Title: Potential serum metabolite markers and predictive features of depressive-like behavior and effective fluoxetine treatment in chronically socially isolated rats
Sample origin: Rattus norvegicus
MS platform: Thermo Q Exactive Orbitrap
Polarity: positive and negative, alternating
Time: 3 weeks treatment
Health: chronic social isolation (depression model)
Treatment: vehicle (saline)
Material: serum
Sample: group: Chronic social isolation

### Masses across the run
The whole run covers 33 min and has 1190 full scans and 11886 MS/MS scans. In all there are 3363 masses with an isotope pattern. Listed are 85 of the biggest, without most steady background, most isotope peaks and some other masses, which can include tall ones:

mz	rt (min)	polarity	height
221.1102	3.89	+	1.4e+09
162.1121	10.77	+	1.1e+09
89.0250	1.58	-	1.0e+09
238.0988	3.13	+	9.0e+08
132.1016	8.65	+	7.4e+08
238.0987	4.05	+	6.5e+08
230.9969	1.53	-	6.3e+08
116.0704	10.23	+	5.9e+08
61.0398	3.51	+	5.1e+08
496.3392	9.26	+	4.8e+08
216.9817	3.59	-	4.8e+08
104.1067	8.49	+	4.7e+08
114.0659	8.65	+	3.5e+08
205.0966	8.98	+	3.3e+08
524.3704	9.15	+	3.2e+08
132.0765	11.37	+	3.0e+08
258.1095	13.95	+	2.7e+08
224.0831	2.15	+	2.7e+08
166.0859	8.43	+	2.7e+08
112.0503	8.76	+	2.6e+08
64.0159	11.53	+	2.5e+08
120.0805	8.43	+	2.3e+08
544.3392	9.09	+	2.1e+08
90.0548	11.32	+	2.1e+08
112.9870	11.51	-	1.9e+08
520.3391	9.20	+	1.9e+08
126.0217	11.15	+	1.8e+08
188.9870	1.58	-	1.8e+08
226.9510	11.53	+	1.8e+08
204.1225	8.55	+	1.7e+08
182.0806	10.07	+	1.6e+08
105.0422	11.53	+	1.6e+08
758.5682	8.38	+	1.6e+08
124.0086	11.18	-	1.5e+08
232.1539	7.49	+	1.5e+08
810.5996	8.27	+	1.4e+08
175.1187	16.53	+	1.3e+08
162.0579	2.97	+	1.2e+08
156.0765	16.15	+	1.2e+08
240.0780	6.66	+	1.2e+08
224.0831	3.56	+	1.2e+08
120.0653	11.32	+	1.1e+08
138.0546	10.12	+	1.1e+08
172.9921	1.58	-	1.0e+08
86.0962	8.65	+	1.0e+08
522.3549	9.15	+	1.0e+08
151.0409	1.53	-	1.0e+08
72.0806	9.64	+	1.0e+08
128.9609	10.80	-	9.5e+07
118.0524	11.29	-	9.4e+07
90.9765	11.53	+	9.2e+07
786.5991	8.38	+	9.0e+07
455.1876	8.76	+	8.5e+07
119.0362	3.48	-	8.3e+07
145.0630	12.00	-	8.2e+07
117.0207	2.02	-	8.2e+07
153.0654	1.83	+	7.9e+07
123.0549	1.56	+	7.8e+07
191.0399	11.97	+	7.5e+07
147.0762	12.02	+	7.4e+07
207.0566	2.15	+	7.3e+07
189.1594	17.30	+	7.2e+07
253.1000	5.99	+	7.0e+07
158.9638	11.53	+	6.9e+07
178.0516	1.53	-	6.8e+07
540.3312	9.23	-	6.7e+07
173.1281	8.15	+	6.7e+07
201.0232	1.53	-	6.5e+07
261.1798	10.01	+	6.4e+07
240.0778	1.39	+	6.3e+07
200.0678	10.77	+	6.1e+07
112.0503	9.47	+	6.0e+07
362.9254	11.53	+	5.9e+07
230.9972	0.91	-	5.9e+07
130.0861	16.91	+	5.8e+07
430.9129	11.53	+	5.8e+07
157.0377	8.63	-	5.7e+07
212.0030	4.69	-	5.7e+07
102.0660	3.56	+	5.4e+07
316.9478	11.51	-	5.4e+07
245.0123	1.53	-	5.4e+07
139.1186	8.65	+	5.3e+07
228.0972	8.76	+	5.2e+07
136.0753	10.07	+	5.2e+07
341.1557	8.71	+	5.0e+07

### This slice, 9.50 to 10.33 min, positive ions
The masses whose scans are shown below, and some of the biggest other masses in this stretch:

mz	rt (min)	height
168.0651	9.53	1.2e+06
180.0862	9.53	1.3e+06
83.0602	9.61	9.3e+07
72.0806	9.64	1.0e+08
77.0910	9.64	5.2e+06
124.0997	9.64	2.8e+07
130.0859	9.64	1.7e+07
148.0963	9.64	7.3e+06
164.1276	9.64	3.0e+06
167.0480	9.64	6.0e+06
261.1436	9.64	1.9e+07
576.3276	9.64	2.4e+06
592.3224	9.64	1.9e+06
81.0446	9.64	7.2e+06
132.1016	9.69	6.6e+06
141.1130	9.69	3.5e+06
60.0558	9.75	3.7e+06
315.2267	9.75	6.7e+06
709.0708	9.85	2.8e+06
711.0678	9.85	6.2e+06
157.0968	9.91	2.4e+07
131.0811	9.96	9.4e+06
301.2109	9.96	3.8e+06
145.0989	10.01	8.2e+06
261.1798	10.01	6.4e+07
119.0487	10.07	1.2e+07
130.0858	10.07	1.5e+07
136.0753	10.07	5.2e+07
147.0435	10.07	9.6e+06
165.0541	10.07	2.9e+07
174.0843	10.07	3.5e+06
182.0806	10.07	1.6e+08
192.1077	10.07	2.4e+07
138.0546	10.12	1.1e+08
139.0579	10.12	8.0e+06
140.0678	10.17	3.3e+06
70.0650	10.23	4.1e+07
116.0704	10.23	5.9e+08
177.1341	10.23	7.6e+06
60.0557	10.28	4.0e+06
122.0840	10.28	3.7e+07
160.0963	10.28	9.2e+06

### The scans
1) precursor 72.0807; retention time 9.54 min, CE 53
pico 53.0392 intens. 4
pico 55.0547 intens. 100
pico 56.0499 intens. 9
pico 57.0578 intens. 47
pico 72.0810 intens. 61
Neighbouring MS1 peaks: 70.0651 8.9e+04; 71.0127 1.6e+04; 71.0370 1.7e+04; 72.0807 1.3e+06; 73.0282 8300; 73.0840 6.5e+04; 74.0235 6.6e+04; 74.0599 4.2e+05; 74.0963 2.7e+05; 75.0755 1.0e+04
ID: Ion formula C4H10N+; adduct and structure open. Possibly formed in the source. Confidence 1.00.
Fragment ions:
  72.0810 = C4H10N+ precursor
  56.0499 = C3H6N+ (loss of CH4)
  55.0547 = C4H7+ (loss of NH3)

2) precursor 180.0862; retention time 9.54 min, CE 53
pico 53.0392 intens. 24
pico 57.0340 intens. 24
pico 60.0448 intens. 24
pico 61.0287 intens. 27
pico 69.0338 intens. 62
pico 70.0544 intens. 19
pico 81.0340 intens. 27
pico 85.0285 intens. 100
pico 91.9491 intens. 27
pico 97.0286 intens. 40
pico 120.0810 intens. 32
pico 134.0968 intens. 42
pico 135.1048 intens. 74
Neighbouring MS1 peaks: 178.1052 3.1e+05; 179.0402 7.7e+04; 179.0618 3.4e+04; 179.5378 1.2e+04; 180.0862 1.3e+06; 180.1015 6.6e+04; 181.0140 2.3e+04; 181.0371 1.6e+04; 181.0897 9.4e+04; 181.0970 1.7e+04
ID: Likely formula C6H13NO5 ([M+H]+, ion C6H14NO5+). Confidence 0.73.
Fragment ions:
  97.0286 = C5H5O2+
  85.0285 = C4H5O2+
  81.0340 = C5H5O+
  69.0338 = C4H5O+
  61.0287 = C2H5O2+
  60.0448 = C2H6NO+
  57.0340 = C3H5O+
  53.0392 = C4H5+
Chance of each structure for C6H13NO5 [M+H]+:
  2-amino-6-(hydroxymethyl)oxane-3,4,5-triol, NC1OC(CO)C(O)C(O)C1O 0.49
  2-(hydroxymethyl)-5-(methoxyamino)oxolane-3,4-diol, CONC1OC(CO)C(O)C1O 0.04
  something else 0.47

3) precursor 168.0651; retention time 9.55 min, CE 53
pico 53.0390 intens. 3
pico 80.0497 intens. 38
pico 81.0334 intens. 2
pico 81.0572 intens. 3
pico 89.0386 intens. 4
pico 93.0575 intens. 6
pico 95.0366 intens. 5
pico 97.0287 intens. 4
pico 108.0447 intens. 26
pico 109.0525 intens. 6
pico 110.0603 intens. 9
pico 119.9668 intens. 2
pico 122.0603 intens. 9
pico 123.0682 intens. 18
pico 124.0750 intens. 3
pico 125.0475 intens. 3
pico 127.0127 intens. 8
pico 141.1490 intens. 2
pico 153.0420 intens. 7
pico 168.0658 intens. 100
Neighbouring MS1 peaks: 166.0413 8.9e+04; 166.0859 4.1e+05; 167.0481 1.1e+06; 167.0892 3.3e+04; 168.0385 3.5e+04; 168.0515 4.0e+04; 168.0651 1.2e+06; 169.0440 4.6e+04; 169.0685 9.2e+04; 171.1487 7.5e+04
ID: Ion formula C8H10NO3+; adduct and structure open. Confidence 1.00.
Fragment ions:
  168.0658 = C8H10NO3+ precursor
  153.0420 = C7H7NO3+•
  123.0682 = C7H9NO+•
  122.0603 = C7H8NO+ (loss of CH2O2)
  110.0603 = C6H8NO+ (loss of C2H2O2)
  109.0525 = C6H7NO+•
  108.0447 = C6H6NO+ (loss of C2H4O2)
  97.0287 = C5H5O2+ (loss of C3H5NO)
  95.0366 = C5H5NO+•
  93.0575 = C6H7N+•
  89.0386 = C7H5+ (loss of CH5NO3)
  81.0334 = C5H5O+ (loss of C3H5NO2)
  80.0497 = C5H6N+ (loss of C3H4O3)
  53.0390 = C4H5+

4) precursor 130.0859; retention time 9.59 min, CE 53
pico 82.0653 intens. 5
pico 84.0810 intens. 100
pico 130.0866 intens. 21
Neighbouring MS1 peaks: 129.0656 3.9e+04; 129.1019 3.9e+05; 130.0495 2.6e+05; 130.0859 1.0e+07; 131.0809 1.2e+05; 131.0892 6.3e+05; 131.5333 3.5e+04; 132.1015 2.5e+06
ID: Likely formula C6H11NO2 ([M+H]+, ion C6H12NO2+). Confidence 0.77.
Fragment ions:
  130.0866 = C6H12NO2+ precursor
  84.0810 = C5H10N+ (loss of CH2O2)
  82.0653 = C5H8N+ (loss of CH4O2)

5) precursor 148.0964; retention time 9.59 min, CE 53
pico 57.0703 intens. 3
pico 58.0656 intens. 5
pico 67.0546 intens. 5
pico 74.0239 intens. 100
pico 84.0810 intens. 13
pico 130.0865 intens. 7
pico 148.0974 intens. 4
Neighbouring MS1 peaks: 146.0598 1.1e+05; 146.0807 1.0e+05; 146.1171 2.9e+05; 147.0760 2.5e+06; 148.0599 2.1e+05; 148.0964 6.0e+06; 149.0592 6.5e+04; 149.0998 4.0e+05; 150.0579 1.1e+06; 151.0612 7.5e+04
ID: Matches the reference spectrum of Hydroxyisoleucine. Formula C6H13NO3, ion [M+H]+, structure CC(O)C(C)C(N)C(=O)O.
Fragment ions:
  148.0974 = C6H14NO3+ precursor
  130.0865 = C6H12NO2+ (loss of H2O)
  84.0810 = C5H10N+ (loss of CH2O2 + H2O)
  74.0239 = C2H4NO2+ (loss of C4H10O)
  67.0546 = C5H7+
  58.0656 = C3H8N+ (loss of C3H6O3)
  57.0703 = C4H9+ (loss of C2H5NO3)

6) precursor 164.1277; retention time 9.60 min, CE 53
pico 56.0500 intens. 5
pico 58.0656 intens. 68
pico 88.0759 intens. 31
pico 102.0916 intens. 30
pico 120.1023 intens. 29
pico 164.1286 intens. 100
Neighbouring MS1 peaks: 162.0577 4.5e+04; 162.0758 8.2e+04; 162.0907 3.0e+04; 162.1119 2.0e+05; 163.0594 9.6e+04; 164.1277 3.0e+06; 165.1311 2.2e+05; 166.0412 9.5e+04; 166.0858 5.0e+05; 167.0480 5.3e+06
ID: Ion formula C7H18NO3+; adduct and structure open. Confidence 0.96.
Fragment ions:
  164.1286 = C7H18NO3+ precursor
  120.1023 = C5H14NO2+ (loss of C2H4O)
  102.0916 = C5H12NO+ (loss of C2H6O2)
  88.0759 = C4H10NO+ (loss of C3H8O2)
  58.0656 = C3H8N+
  56.0500 = C3H6N+

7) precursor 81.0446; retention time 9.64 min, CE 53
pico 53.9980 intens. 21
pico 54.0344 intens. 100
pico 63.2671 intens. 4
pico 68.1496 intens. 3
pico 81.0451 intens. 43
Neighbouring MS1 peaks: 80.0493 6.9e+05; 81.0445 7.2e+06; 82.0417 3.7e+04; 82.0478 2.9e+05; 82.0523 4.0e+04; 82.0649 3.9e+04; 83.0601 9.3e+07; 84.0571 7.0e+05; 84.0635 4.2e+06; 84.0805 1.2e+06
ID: Likely formula C4H4N2 ([M+H]+, ion C4H5N2+). Confidence 0.88.
Fragment ions:
  81.0451 = C4H5N2+ precursor
  54.0344 = C3H4N+ (loss of HCN)
Chance of each structure for C4H4N2 [M+H]+:
  Pyrimidine, c1cncnc1 0.29
  Pyridazine, c1ccnnc1 0.07
  Pyrazine, c1cnccn1 0.07
  something else 0.57

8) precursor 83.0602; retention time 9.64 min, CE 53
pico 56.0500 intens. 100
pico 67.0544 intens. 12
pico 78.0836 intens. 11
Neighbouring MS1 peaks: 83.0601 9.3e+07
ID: Likely formula C4H6N2 ([M+H]+, ion C4H7N2+). Confidence 0.77.
Fragment ions:
  56.0500 = C3H6N+ (loss of HCN)
Chance of each structure for C4H6N2 [M+H]+:
  Fomepizole, Cc1cn[nH]c1 0.37
  1-Methylimidazole, Cn1ccnc1 0.11
  4-methylimidazole, Cc1cnc[nH]1 0.05
  something else 0.47

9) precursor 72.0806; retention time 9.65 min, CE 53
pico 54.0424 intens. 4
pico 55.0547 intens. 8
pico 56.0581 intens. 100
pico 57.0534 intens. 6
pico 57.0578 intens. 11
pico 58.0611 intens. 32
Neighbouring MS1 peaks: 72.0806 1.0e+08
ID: Ion formula C4H10N+; adduct and structure open. Possibly formed in the source. Much of the strong signal is not assigned to this ion.

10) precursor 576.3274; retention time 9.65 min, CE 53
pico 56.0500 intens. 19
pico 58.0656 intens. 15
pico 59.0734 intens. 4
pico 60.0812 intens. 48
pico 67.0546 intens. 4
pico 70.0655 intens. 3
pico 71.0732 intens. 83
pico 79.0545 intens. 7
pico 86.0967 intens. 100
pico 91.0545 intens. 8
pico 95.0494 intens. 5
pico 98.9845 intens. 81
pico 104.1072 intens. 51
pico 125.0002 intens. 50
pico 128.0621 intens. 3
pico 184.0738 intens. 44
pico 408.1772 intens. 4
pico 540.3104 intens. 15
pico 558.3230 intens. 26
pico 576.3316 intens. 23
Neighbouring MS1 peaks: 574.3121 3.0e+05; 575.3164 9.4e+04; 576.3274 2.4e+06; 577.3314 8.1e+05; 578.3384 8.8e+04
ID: Best ion formula, uncertain: C28H51NO9P+. This spectrum alone may not be enough to confirm it. Confidence 0.60.
Fragment ions:
  576.3316 = C28H51NO9P+ precursor
  540.3104 = C28H47NO7P+ (loss of 2 H2O)
  184.0738 = C5H15NO4P+
  125.0002 = C2H6O4P+
  104.1072 = C5H14NO+
  98.9845 = H4O4P+
  95.0494 = C6H7O+
  91.0545 = C7H7+
  86.0967 = C5H12N+
  79.0545 = C6H7+
  67.0546 = C5H7+
  60.0812 = C3H10N+
  58.0656 = C3H8N+
  56.0500 = C3H6N+

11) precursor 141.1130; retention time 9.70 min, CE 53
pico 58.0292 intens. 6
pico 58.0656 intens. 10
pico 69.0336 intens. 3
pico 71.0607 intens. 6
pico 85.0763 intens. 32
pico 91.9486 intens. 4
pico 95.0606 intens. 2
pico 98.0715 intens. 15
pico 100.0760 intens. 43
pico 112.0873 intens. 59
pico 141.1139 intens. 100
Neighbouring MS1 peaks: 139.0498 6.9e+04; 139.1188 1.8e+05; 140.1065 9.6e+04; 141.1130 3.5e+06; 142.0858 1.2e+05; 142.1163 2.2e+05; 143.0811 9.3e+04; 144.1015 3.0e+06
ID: [M+H]+ of C6H12N4, probably Methenamine, C1N2CN3CN1CN(C2)C3. Confidence 0.80.
Fragment ions:
  141.1139 = C6H13N4+ precursor
  112.0873 = C5H10N3+ (loss of CH3N)
  98.0715 = C4H8N3+ (loss of C2H5N)
  85.0763 = C4H9N2+ (loss of C2H4N2)
  71.0607 = C3H7N2+ (loss of C3H6N2)
  58.0656 = C3H8N+ (loss of C3H5N3)
Chance of each structure for C6H12N4 [M+H]+:
  Methenamine, C1N2CN3CN1CN(C2)C3 0.80
  something else 0.20

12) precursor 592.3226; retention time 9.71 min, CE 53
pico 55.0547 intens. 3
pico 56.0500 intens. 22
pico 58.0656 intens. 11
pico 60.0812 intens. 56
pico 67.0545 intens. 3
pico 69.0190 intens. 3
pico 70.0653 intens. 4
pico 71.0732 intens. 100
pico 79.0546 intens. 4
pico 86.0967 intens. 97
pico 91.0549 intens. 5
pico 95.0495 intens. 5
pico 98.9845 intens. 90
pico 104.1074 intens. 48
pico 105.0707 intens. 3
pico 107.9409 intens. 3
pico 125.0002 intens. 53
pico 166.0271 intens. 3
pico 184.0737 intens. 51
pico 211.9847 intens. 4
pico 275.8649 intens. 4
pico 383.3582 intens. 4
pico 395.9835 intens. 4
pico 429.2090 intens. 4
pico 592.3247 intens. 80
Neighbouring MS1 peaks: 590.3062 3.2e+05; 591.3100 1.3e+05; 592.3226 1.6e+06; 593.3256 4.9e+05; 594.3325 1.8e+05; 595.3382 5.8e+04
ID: Tentatively 2-(prostaglandin H2)-glycero-3-phosphocholine, CCCCCC(O)C=CC1C2CC(OO2)C1CC=CCCCC(=O)OC(CO)COP(=O)([O-])OCC[N+](C)(C)C or a related isomer (C28H50NO10P, [M+H]+). Confidence 0.51. Class: Fatty Acyls.
Fragment ions:
  592.3247 = C28H51NO10P+ precursor
  184.0737 = C5H15NO4P+
  125.0002 = C2H6O4P+
  104.1074 = C5H14NO+
  98.9845 = H4O4P+
  95.0495 = C6H7O+
  91.0549 = C7H7+
  86.0967 = C5H12N+
  79.0546 = C6H7+
  60.0812 = C3H10N+
  58.0656 = C3H8N+
  56.0500 = C3H6N+
Chance of each structure for C28H50NO10P [M+H]+:
  2-(prostaglandin H2)-glycero-3-phosphocholine, CCCCCC(O)C=CC1C2CC(OO2)C1CC=CCCCC(=O)OC(CO)COP(=O)([O-])OCC[N+](C)(C)C 0.16
  2-(prostaglandin E2)-glycero-3-phosphocholine, CCCCCC(O)C=CC1C(O)CC(=O)C1CC=CCCCC(=O)OC(CO)COP(=O)([O-])OCC[N+](C)(C)C 0.12
  something else 0.72

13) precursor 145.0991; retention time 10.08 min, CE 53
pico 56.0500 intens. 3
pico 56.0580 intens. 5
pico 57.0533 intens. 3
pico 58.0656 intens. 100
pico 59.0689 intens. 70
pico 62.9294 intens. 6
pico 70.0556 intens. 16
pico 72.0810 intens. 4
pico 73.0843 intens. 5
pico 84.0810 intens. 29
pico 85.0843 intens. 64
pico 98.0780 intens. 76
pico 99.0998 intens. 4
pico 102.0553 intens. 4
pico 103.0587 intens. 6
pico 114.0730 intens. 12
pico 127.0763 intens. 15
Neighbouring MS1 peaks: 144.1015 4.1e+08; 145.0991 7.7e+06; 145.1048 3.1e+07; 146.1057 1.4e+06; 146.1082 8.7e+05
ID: Not annotated. The spectrum may be mixed.

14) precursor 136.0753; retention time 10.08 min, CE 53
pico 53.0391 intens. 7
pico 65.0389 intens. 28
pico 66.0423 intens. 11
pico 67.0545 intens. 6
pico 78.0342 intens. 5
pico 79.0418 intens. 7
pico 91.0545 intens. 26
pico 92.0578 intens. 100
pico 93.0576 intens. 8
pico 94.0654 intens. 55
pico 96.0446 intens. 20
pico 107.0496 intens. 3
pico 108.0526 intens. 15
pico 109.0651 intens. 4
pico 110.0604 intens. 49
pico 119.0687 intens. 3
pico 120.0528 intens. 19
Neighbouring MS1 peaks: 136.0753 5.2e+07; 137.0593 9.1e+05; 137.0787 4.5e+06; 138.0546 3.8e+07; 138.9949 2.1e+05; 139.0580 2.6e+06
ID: Ion formula C8H10NO+; adduct and structure open. Confidence 1.00.
Fragment ions:
  110.0604 = C6H8NO+ (loss of C2H2)
  96.0446 = C5H6NO+ (loss of C3H4)
  94.0654 = C6H8N+ (loss of C2H2O)
  91.0545 = C7H7+ (loss of CH3NO)
  78.0342 = C5H4N+ (loss of C3H6O)
  67.0545 = C5H7+ (loss of C3H3NO)
  65.0389 = C5H5+ (loss of C3H5NO)
  53.0391 = C4H5+ (loss of C4H5NO)

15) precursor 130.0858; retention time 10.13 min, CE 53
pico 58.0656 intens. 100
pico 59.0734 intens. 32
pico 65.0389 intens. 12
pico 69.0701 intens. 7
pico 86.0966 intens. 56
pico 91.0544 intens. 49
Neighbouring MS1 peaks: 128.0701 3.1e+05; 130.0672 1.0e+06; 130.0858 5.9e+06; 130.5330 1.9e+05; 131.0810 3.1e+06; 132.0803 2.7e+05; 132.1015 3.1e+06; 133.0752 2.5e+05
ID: Tentatively 2-(trimethylazaniumyl)prop-2-enoate, C=C(C(=O)[O-])[N+](C)(C)C (C6H12NO2, [M]+). Confidence 0.56.
Fragment ions:
  86.0966 = C5H12N+ (loss of CO2)
  69.0701 = C5H9+ (loss of CH3NO2)
  65.0389 = C5H5+
  58.0656 = C3H8N+ (loss of C3H4O2)
Chance of each structure:
  2-(trimethylazaniumyl)prop-2-enoate, C=C(C(=O)[O-])[N+](C)(C)C as [M]+ 0.56
  trimethyl(prop-2-enoyloxy)azanium, C=CC(=O)O[N+](C)(C)C as [M]+ 0.07
  something else 0.37

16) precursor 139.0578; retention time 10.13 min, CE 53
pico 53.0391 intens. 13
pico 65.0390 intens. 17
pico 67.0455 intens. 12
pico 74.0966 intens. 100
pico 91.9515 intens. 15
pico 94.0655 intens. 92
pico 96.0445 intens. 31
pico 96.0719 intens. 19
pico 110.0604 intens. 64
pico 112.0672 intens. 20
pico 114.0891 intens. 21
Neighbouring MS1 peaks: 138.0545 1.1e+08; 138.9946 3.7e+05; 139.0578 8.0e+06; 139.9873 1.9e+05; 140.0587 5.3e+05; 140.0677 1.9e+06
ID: Best ion formula, uncertain: C7H8NO2+. The selected precursor is its M+1 isotope peak. Confidence 0.89.

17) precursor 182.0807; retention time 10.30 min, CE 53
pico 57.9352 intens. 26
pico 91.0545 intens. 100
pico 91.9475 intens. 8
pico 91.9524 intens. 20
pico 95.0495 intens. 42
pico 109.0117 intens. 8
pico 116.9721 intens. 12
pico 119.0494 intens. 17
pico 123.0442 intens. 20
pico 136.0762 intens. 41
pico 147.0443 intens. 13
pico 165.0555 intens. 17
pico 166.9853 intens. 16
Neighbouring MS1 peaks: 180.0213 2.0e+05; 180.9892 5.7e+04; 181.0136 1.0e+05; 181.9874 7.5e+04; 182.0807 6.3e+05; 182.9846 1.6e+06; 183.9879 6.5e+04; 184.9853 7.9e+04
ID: [M+H]+ of C9H11NO3, probably Tyrosine, NC(Cc1ccc(O)cc1)C(=O)O. Confidence 0.74. Class: Carboxylic acids and derivatives.
Fragment ions:
  165.0555 = C9H9O3+ (loss of NH3)
  147.0443 = C9H7O2+ (loss of H2O + NH3)
  136.0762 = C8H10NO+ tyrosine immonium
  123.0442 = C7H7O2+ (loss of C2H5NO)
  119.0494 = C8H7O+ (loss of CH5NO2)
  95.0495 = C6H7O+ from *c1ccc(O)cc1
  91.0545 = C7H7+ benzyl/tropylium
Chance of each structure for C9H11NO3 [M+H]+:
  Tyrosine, NC(Cc1ccc(O)cc1)C(=O)O 0.74
  something else 0.26

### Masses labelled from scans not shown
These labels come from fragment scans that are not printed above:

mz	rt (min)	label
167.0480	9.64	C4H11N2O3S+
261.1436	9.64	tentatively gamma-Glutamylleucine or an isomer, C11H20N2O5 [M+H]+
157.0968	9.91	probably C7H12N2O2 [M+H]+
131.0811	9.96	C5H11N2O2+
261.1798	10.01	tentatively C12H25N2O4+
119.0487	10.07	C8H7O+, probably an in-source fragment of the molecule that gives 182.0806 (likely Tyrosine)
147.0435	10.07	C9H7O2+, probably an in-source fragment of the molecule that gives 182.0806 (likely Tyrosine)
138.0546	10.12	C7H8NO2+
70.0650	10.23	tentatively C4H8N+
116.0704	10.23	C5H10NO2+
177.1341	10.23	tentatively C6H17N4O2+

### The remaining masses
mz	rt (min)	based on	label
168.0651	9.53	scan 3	C8H10NO3+
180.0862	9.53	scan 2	probably C6H13NO5 [M+H]+
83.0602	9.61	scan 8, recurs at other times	probably C4H6N2 [M+H]+ (perhaps background, or a peak's tail)
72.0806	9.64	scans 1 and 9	C4H10N+
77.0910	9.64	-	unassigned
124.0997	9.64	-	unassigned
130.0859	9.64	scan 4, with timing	probably [M+H-H2O]+ of the molecule that gives 148.0963 (putatively Hydroxyisoleucine)
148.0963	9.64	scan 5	putatively Hydroxyisoleucine, C6H13NO3 [M+H]+
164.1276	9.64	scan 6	C7H18NO3+
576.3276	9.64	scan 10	tentatively C28H51NO9P+
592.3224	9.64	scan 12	tentatively 2-(prostaglandin H2)-glycero-3-phosphocholine or an isomer, C28H50NO10P [M+H]+
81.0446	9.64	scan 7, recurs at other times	probably C4H4N2 [M+H]+ (perhaps background, or a peak's tail)
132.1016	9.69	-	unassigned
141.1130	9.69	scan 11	likely Methenamine, C6H12N4 [M+H]+, usually a lab contaminant
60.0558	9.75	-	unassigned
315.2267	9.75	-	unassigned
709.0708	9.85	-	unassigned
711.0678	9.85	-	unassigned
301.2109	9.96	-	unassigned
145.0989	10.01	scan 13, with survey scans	probably an isotope peak of 144.1015
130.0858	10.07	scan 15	tentatively 2-(trimethylazaniumyl)prop-2-enoate, C6H12NO2 [M]+
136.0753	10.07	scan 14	C8H10NO+
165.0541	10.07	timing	probably [M+H-NH3]+ of the molecule that gives 182.0806 (likely Tyrosine)
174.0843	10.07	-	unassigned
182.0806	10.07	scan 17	likely Tyrosine, C9H11NO3 [M+H]+
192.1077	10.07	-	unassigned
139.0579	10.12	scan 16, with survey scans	probably an isotope peak of 138.0546
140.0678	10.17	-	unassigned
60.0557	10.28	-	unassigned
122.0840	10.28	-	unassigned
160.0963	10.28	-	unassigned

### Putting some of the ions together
- At 9.64 min, 2 masses probably come from one molecule, putatively Hydroxyisoleucine (C6H13NO3): 148.0963 [M+H]+ and 130.0859 [M+H-H2O]+.
- At 10.07 min, 4 masses probably come from one molecule, likely Tyrosine (C9H11NO3): 182.0806 [M+H]+, 165.0541 [M+H-NH3]+, 119.0487 fragment and 147.0435 fragment.